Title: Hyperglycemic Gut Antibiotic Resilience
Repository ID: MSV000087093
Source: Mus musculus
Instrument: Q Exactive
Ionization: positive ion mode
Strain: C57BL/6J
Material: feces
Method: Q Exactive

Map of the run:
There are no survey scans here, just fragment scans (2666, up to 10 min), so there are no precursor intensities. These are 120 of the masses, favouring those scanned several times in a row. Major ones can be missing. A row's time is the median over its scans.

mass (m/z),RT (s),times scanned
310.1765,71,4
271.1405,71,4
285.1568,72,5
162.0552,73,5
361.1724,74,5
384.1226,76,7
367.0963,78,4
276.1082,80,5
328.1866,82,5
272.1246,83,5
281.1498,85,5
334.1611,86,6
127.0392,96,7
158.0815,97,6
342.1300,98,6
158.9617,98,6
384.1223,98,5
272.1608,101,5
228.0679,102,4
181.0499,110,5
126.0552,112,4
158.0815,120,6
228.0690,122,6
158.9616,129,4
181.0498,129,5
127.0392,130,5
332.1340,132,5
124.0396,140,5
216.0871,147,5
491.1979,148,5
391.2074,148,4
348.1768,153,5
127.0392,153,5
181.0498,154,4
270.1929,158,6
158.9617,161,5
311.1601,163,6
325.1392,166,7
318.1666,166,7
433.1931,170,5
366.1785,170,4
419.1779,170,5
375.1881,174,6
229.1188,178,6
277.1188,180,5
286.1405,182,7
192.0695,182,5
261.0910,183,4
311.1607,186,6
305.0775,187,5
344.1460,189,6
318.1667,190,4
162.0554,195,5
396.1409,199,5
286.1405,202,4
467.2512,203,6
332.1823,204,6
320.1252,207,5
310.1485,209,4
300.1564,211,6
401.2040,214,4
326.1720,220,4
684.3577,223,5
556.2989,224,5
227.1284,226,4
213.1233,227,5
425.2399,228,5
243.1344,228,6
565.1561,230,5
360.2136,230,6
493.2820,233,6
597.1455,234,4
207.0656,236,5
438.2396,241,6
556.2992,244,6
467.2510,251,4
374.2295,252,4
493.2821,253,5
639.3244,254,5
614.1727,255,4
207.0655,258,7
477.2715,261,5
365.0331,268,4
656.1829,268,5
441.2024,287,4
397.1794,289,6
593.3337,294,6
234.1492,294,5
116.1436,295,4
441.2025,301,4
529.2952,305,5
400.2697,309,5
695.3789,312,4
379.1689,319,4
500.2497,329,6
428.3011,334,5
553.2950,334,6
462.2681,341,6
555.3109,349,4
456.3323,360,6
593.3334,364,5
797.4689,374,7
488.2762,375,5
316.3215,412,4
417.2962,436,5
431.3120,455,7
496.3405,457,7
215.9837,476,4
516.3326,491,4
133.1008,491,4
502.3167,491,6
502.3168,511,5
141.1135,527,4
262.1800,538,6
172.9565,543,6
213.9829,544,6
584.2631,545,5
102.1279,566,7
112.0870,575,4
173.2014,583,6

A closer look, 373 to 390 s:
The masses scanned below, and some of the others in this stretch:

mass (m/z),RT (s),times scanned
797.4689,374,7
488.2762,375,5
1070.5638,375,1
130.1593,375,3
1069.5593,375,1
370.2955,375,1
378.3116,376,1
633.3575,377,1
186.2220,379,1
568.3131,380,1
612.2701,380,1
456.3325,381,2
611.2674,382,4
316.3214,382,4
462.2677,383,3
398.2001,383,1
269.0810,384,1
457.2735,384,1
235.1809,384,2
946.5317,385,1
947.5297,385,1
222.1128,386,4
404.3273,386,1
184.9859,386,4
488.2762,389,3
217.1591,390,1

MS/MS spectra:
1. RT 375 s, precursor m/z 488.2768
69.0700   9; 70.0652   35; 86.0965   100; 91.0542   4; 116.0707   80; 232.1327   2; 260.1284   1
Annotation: Tentative composition C26H38N3O6+. Likely class: Carboxylic acids and derivatives.
Peak formulas, by exact mass: 69.0700 C5H9+; 70.0652 C4H8N+; 86.0965 C5H12N+; 116.0707 C5H10NO2+

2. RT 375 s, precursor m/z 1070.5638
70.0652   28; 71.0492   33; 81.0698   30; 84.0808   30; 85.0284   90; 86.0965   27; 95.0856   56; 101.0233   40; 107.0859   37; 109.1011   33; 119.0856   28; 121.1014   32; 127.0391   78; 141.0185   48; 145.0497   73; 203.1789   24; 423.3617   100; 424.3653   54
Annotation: Small ions: 145.0497 C6H9O4+, 141.0185 C6H5O4+, 127.0391 C6H7O3+, 121.1014 C9H13+, 119.0856 C9H11+, 109.1011 C8H13+, 107.0859 C8H11+, 101.0233 C4H5O3+, 95.0856 C7H11+, 86.0965 C5H12N+, 85.0284 C4H5O2+, 84.0808 C5H10N+, 81.0698 C6H9+, 71.0492 C4H7O+, 70.0652 C4H8N+.

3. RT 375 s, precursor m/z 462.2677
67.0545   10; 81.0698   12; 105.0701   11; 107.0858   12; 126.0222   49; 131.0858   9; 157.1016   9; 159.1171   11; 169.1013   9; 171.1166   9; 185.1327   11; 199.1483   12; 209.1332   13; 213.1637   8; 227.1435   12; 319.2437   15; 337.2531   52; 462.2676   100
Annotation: Level 3: related to the [M+H-2H2O]+ ion of (((7a,12b)-7,12-dihydroxy-24-oxocholan-24-yl)amino)ethanesulfonic acid, CC(CCC(=O)NCCS(=O)(=O)O)C1CCC2C3C(O)CC4CCCCC4(C)C3CC(O)C12C, with -H2 (-2.0157 Da). Ion formula C26H40NO4S+. The link is tentative.
Peak formulas, by exact mass: 67.0545 C5H7+; 81.0698 C6H9+; 105.0701 C8H9+; 107.0858 C8H11+; 126.0222 C2H8NO3S+; 131.0858 C10H11+; 157.1016 C12H13+; 159.1171 C12H15+; 169.1013 C13H13+; 171.1166 C13H15+; 185.1327 C14H17+; 199.1483 C15H19+; 209.1332 C16H17+; 213.1637 C16H21+; 227.1435 C16H19O+; 337.2531 C24H33O+; 462.2676 precursor

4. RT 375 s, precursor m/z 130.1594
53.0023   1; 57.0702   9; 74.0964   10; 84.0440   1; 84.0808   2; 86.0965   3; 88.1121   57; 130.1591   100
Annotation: The ion is C8H20N+. Likely class: Organonitrogen compounds. Possibly formed in the source.
Peak formulas, by exact mass: 57.0702 C4H9+; 74.0964 C4H12N+; 86.0965 C5H12N+; 88.1121 C5H14N+; 130.1591 precursor

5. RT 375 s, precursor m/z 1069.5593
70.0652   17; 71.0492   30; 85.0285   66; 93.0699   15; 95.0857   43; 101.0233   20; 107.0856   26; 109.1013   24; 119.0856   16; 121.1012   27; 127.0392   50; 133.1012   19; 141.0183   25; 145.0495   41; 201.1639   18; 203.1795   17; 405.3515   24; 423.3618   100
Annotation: Small ions: 141.0183 C6H5O4+, 133.1012 C10H13+, 127.0392 C6H7O3+, 121.1012 C9H13+, 119.0856 C9H11+, 109.1013 C8H13+, 107.0856 C8H11+, 101.0233 C4H5O3+, 95.0857 C7H11+, 93.0699 C7H9+, 85.0285 C4H5O2+, 71.0492 C4H7O+, 70.0652 C4H8N+.

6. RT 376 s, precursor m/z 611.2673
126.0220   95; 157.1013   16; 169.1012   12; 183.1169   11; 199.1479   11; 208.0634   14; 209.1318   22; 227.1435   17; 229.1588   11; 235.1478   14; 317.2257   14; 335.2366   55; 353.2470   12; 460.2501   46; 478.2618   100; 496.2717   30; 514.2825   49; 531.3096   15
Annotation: C26H47N2O10S2+; most likely C26H43NO10S2 as [M+NH4]+. No structure assigned.
Possible structures for C26H43NO10S2 [M+NH4]+ (probability): CC(CCC(=O)NCCS(=O)(=O)O)C1CCC2C3C(=O)CC4CC(OS(=O)(=O)O)CCC4(C)C3CC(O)C12C (in silico), p=0.06; CC(CCC(=O)NCCS(=O)(=O)O)C1CCC2C3C(OS(=O)(=O)O)CC4CC(=O)CCC4(C)C3CC(O)C12C (in silico), p=0.04; other, p=0.90
Peak formulas, by exact mass: 126.0220 C2H8NO3S+; 157.1013 C12H13+; 169.1012 C13H13+; 183.1169 C14H15+; 199.1479 C15H19+; 208.0634 C7H14NO4S+; 227.1435 C16H19O+; 229.1588 C16H21O+; 460.2501 C23H40O7S+•; 514.2825 C26H44NO7S+; 531.3096 C26H47N2O7S+

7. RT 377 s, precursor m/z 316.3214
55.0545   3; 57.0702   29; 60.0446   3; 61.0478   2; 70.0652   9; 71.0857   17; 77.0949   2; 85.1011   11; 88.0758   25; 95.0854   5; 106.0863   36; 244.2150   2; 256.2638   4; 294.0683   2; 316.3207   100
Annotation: The ion is C19H42NO2+.
Peak formulas, by exact mass: 55.0545 C4H7+; 57.0702 C4H9+; 71.0857 C5H11+; 85.1011 C6H13+; 95.0854 C7H11+; 256.2638 C16H34NO+; 316.3207 precursor

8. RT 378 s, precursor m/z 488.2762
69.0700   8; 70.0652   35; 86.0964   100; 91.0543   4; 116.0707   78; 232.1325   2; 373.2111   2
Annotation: Tentative composition C26H38N3O6+. Likely class: Carboxylic acids and derivatives.
Peak formulas, by exact mass: 69.0700 C5H9+; 70.0652 C4H8N+; 86.0964 C5H12N+; 91.0543 C7H7+; 116.0707 C5H10NO2+

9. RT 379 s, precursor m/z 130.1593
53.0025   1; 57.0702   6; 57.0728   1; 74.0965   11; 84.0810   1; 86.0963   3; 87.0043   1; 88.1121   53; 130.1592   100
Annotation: The ion is C8H20N+. Likely class: Organonitrogen compounds. Possibly formed in the source.
Peak formulas, by exact mass: 57.0702 C4H9+; 74.0965 C4H12N+; 86.0963 C5H12N+; 88.1121 C5H14N+; 130.1592 precursor

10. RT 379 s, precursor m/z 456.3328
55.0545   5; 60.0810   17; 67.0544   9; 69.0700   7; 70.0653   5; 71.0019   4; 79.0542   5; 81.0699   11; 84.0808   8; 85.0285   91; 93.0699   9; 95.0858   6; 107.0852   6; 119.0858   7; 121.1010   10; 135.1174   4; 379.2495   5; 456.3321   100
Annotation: acylcarnitine; CAR 18:2;O2; C25H45NO6; [M+H]+. Only the carbons, unsaturation and extra oxygens of the chain are known.
Peak formulas, by exact mass: 55.0545 C4H7+; 60.0810 C3H10N+; 67.0544 C5H7+; 69.0700 C5H9+; 70.0653 C4H8N+; 79.0542 C6H7+; 81.0699 C6H9+; 84.0808 C5H10N+; 85.0285 C4H5O2+; 93.0699 C7H9+; 95.0858 C7H11+; 107.0852 C8H11+; 119.0858 C9H11+; 121.1010 C9H13+; 135.1174 C10H15+; 379.2495 C22H35O5+; 456.3321 precursor

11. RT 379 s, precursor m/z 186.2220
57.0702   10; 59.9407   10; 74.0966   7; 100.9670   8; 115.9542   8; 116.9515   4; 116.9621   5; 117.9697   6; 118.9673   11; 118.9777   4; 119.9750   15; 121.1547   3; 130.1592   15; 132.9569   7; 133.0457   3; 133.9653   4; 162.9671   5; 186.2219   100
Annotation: The ion is C12H28N+.

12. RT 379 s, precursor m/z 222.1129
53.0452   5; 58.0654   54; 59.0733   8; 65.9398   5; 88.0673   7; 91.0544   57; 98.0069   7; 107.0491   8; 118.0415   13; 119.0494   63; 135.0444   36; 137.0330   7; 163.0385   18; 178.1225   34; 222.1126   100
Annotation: The ion is C12H16NO3+.
Peak formulas, by exact mass: 58.0654 C3H8N+; 91.0544 C7H7+; 107.0491 C7H7O+; 118.0415 C8H6O+•; 119.0494 C8H7O+; 135.0444 C8H7O2+; 163.0385 C9H7O3+; 178.1225 C11H16NO+; 222.1126 precursor

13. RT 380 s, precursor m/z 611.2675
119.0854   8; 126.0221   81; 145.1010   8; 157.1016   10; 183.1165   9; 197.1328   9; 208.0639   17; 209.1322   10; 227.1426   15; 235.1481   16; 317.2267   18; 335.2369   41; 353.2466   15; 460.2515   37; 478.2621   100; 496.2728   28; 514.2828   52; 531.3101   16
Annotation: C26H47N2O10S2+; most likely C26H43NO10S2 as [M+NH4]+. No structure assigned.
Possible structures for C26H43NO10S2 [M+NH4]+ (probability): CC(CCC(=O)NCCS(=O)(=O)O)C1CCC2C3C(=O)CC4CC(OS(=O)(=O)O)CCC4(C)C3CC(O)C12C (in silico), p=0.06; CC(CCC(=O)NCCS(=O)(=O)O)C1CCC2C3C(OS(=O)(=O)O)CC4CC(=O)CCC4(C)C3CC(O)C12C (in silico), p=0.04; other, p=0.90
Peak formulas, by exact mass: 119.0854 C9H11+; 126.0221 C2H8NO3S+; 145.1010 C11H13+; 157.1016 C12H13+; 183.1165 C14H15+; 197.1328 C15H17+; 208.0639 C7H14NO4S+; 227.1426 C16H19O+; 514.2828 C26H44NO7S+; 531.3101 C26H47N2O7S+

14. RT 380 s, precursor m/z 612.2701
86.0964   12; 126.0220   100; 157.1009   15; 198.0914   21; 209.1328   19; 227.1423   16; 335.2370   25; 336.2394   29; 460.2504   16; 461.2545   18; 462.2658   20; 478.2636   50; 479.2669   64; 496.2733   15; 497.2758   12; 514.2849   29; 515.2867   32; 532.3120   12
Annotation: C26H47N2O10S2+; most likely C26H43NO10S2 as [M+NH4]+. No structure assigned. The selected precursor is its M+1 isotope peak.

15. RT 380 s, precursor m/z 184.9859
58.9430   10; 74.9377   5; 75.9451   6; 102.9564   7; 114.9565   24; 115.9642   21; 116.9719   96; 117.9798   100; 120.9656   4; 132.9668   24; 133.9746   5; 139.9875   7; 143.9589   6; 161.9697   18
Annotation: Reads as inorganic or metal-containing ion.

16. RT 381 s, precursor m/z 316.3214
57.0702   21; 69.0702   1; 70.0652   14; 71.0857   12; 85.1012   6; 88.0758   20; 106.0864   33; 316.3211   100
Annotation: The ion is C19H42NO2+.
Peak formulas, by exact mass: 57.0702 C4H9+; 71.0857 C5H11+; 85.1012 C6H13+; 316.3211 precursor

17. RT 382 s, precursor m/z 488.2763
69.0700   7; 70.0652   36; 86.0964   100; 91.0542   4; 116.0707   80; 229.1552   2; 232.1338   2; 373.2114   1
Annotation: Tentative composition C26H38N3O6+. Likely class: Carboxylic acids and derivatives.
Peak formulas, by exact mass: 69.0700 C5H9+; 70.0652 C4H8N+; 86.0964 C5H12N+; 91.0542 C7H7+; 116.0707 C5H10NO2+

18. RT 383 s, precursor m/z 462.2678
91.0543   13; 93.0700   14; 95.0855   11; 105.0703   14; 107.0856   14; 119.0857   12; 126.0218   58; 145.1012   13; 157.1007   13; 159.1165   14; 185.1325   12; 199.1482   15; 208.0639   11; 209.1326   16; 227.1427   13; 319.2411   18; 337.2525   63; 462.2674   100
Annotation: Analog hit: (((7a,12b)-7,12-dihydroxy-24-oxocholan-24-yl)amino)ethanesulfonic acid | CC(CCC(=O)NCCS(=O)(=O)O)C1CCC2C3C(O)CC4CCCCC4(C)C3CC(O)C12C | [M+H-2H2O]+ | delta -2.0157 | -H2. Ion formula C26H40NO4S+. The scaffold is a hypothesis.
Peak formulas, by exact mass: 91.0543 C7H7+; 93.0700 C7H9+; 95.0855 C7H11+; 105.0703 C8H9+; 107.0856 C8H11+; 119.0857 C9H11+; 126.0218 C2H8NO3S+; 145.1012 C11H13+; 157.1007 C12H13+; 159.1165 C12H15+; 185.1325 C14H17+; 199.1482 C15H19+; 208.0639 C7H14NO4S+; 209.1326 C16H17+; 227.1427 C16H19O+; 319.2411 C24H31+; 337.2525 C24H33O+; 462.2674 precursor

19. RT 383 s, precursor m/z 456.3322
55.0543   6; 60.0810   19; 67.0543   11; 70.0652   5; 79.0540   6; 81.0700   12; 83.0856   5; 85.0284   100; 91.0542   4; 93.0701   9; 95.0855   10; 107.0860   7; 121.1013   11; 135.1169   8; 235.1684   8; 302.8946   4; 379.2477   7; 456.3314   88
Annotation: Level 3: CAR 18:2;O2 | C25H45NO6 | [M+H]+. The places of the oxygens and of any double bond are not determined.
Peak formulas, by exact mass: 55.0543 C4H7+; 60.0810 C3H10N+; 67.0543 C5H7+; 70.0652 C4H8N+; 79.0540 C6H7+; 81.0700 C6H9+; 83.0856 C6H11+; 85.0284 C4H5O2+; 91.0542 C7H7+; 93.0701 C7H9+; 95.0855 C7H11+; 107.0860 C8H11+; 121.1013 C9H13+; 135.1169 C10H15+; 235.1684 C15H23O2+; 379.2477 C22H35O5+; 456.3314 precursor

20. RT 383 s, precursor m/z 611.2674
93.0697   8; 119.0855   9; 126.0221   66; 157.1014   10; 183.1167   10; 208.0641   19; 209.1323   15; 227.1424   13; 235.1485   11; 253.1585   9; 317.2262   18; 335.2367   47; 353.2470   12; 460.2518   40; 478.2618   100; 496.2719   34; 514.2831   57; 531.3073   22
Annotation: C26H47N2O10S2+; most likely C26H43NO10S2 as [M+NH4]+. No structure assigned.
Possible structures for C26H43NO10S2 [M+NH4]+ (probability): CC(CCC(=O)NCCS(=O)(=O)O)C1CCC2C3C(=O)CC4CC(OS(=O)(=O)O)CCC4(C)C3CC(O)C12C (in silico), p=0.06; CC(CCC(=O)NCCS(=O)(=O)O)C1CCC2C3C(OS(=O)(=O)O)CC4CC(=O)CCC4(C)C3CC(O)C12C (in silico), p=0.04; other, p=0.90
Peak formulas, by exact mass: 93.0697 C7H9+; 119.0855 C9H11+; 126.0221 C2H8NO3S+; 157.1014 C12H13+; 183.1167 C14H15+; 208.0641 C7H14NO4S+; 227.1424 C16H19O+; 514.2831 C26H44NO7S+

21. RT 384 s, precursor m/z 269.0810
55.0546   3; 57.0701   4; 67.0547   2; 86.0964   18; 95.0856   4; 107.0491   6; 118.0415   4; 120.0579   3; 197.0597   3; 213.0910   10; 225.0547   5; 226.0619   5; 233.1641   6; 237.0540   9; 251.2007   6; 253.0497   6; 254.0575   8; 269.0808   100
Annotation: Precursor loses CH4O to 237.0540. Small ions: 107.0491 C7H7O+, 86.0964 C5H12N+, 67.0547 C5H7+, 57.0701 C4H9+, 55.0546 C4H7+.

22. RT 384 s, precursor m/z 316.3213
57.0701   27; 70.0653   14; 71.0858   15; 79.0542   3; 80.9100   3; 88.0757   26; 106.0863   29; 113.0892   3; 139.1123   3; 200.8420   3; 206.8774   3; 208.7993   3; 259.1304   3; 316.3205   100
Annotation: The ion is C19H42NO2+.
Peak formulas, by exact mass: 57.0701 C4H9+; 71.0858 C5H11+; 79.0542 C6H7+; 139.1123 C9H15O+; 316.3205 precursor

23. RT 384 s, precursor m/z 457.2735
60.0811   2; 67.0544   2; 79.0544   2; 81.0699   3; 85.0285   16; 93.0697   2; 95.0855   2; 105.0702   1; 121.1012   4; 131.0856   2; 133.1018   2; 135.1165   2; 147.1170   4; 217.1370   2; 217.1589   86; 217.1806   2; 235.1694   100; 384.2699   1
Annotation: Formula candidates: C31H37O3+, score 0.38. Small ions: 85.0285 C4H5O2+.

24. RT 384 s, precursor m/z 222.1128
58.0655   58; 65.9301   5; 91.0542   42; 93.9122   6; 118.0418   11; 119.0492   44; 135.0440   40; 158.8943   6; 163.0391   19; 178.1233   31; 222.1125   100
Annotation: The ion is C12H16NO3+.
Peak formulas, by exact mass: 58.0655 C3H8N+; 91.0542 C7H7+; 118.0418 C8H6O+•; 119.0492 C8H7O+; 135.0440 C8H7O2+; 163.0391 C9H7O3+; 178.1233 C11H16NO+; 222.1125 precursor

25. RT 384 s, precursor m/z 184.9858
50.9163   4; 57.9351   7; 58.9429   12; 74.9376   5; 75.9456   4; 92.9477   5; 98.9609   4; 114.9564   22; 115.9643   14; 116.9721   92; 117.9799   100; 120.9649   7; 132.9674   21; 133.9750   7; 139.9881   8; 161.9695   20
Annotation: Reads as inorganic or metal-containing ion.

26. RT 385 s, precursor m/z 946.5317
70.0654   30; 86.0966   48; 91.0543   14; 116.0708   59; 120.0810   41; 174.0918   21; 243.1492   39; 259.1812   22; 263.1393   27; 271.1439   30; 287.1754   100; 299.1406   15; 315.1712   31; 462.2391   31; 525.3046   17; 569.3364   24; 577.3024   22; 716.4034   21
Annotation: Small ions: 120.0810 C8H10N+, 116.0708 C5H10NO2+, 91.0543 C7H7+, 86.0966 C5H12N+, 70.0654 C4H8N+.

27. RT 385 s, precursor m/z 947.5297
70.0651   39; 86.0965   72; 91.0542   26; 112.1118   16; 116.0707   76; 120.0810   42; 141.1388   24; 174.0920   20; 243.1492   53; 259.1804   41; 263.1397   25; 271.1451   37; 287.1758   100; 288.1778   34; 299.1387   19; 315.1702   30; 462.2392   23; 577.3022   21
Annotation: Small ions: 141.1388 C8H17N2+, 120.0810 C8H10N+, 116.0707 C5H10NO2+, 112.1118 C7H14N+, 91.0542 C7H7+, 86.0965 C5H12N+, 70.0651 C4H8N+.

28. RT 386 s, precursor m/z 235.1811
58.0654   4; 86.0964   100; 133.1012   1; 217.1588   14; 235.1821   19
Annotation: C14H23N2O+; most likely C14H22N2O as [M+H]+. No structure assigned. Likely class: Benzene and substituted derivatives.
Peak formulas, by exact mass: 86.0964 C5H12N+; 235.1821 precursor

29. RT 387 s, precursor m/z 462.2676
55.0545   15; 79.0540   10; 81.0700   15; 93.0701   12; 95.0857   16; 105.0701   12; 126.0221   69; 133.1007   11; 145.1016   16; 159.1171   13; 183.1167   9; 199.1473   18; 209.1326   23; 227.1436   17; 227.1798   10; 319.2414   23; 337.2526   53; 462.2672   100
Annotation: Tentative composition C26H40NO4S+.
Peak formulas, by exact mass: 55.0545 C4H7+; 79.0540 C6H7+; 81.0700 C6H9+; 93.0701 C7H9+; 95.0857 C7H11+; 105.0701 C8H9+; 126.0221 C2H8NO3S+; 133.1007 C10H13+; 145.1016 C11H13+; 159.1171 C12H15+; 183.1167 C14H15+; 199.1473 C15H19+; 209.1326 C16H17+; 227.1436 C16H19O+; 227.1798 C17H23+; 319.2414 C24H31+; 337.2526 C24H33O+; 462.2672 precursor

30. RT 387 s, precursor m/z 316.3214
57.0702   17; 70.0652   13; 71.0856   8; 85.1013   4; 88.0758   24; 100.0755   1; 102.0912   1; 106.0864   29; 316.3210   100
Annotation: The ion is C19H42NO2+.
Peak formulas, by exact mass: 57.0702 C4H9+; 71.0856 C5H11+; 85.1013 C6H13+; 316.3210 precursor

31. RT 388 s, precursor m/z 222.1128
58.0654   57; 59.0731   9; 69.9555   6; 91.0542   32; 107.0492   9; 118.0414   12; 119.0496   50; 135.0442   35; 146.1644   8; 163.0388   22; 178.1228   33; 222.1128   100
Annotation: The ion is C12H16NO3+.
Peak formulas, by exact mass: 58.0654 C3H8N+; 91.0542 C7H7+; 107.0492 C7H7O+; 118.0414 C8H6O+•; 119.0496 C8H7O+; 135.0442 C8H7O2+; 163.0388 C9H7O3+; 178.1228 C11H16NO+; 222.1128 precursor

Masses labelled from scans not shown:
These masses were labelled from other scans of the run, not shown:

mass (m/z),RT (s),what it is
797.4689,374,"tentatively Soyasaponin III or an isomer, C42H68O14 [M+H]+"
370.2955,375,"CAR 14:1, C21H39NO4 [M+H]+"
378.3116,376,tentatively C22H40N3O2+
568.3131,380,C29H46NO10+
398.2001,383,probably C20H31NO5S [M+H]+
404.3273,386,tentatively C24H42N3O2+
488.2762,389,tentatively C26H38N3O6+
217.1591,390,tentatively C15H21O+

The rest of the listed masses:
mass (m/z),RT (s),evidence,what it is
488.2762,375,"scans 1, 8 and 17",tentatively C26H38N3O6+
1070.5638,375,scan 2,no label
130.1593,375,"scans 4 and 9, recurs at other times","C8H20N+ (perhaps background, or a peak's tail)"
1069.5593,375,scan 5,no label
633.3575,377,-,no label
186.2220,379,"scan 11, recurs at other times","probably C12H28N+ (perhaps background, or a peak's tail)"
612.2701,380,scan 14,perhaps an isotope peak of C26H47N2O10S2+
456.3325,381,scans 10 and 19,"CAR 18:2;O2, C25H45NO6 [M+H]+"
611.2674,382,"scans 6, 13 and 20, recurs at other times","probably C26H43NO10S2 [M+NH4]+ (perhaps background, or a peak's tail)"
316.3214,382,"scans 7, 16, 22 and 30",C19H42NO2+
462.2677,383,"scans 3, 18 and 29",C26H40NO4S+
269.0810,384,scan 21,no label
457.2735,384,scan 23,no label
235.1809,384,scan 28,probably C14H22N2O [M+H]+
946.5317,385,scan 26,no label
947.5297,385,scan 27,no label
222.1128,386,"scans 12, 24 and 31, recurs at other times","C12H16NO3+ (perhaps background, or a peak's tail)"
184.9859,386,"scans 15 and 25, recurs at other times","probably an inorganic or metal-containing ion (perhaps background, or a peak's tail)"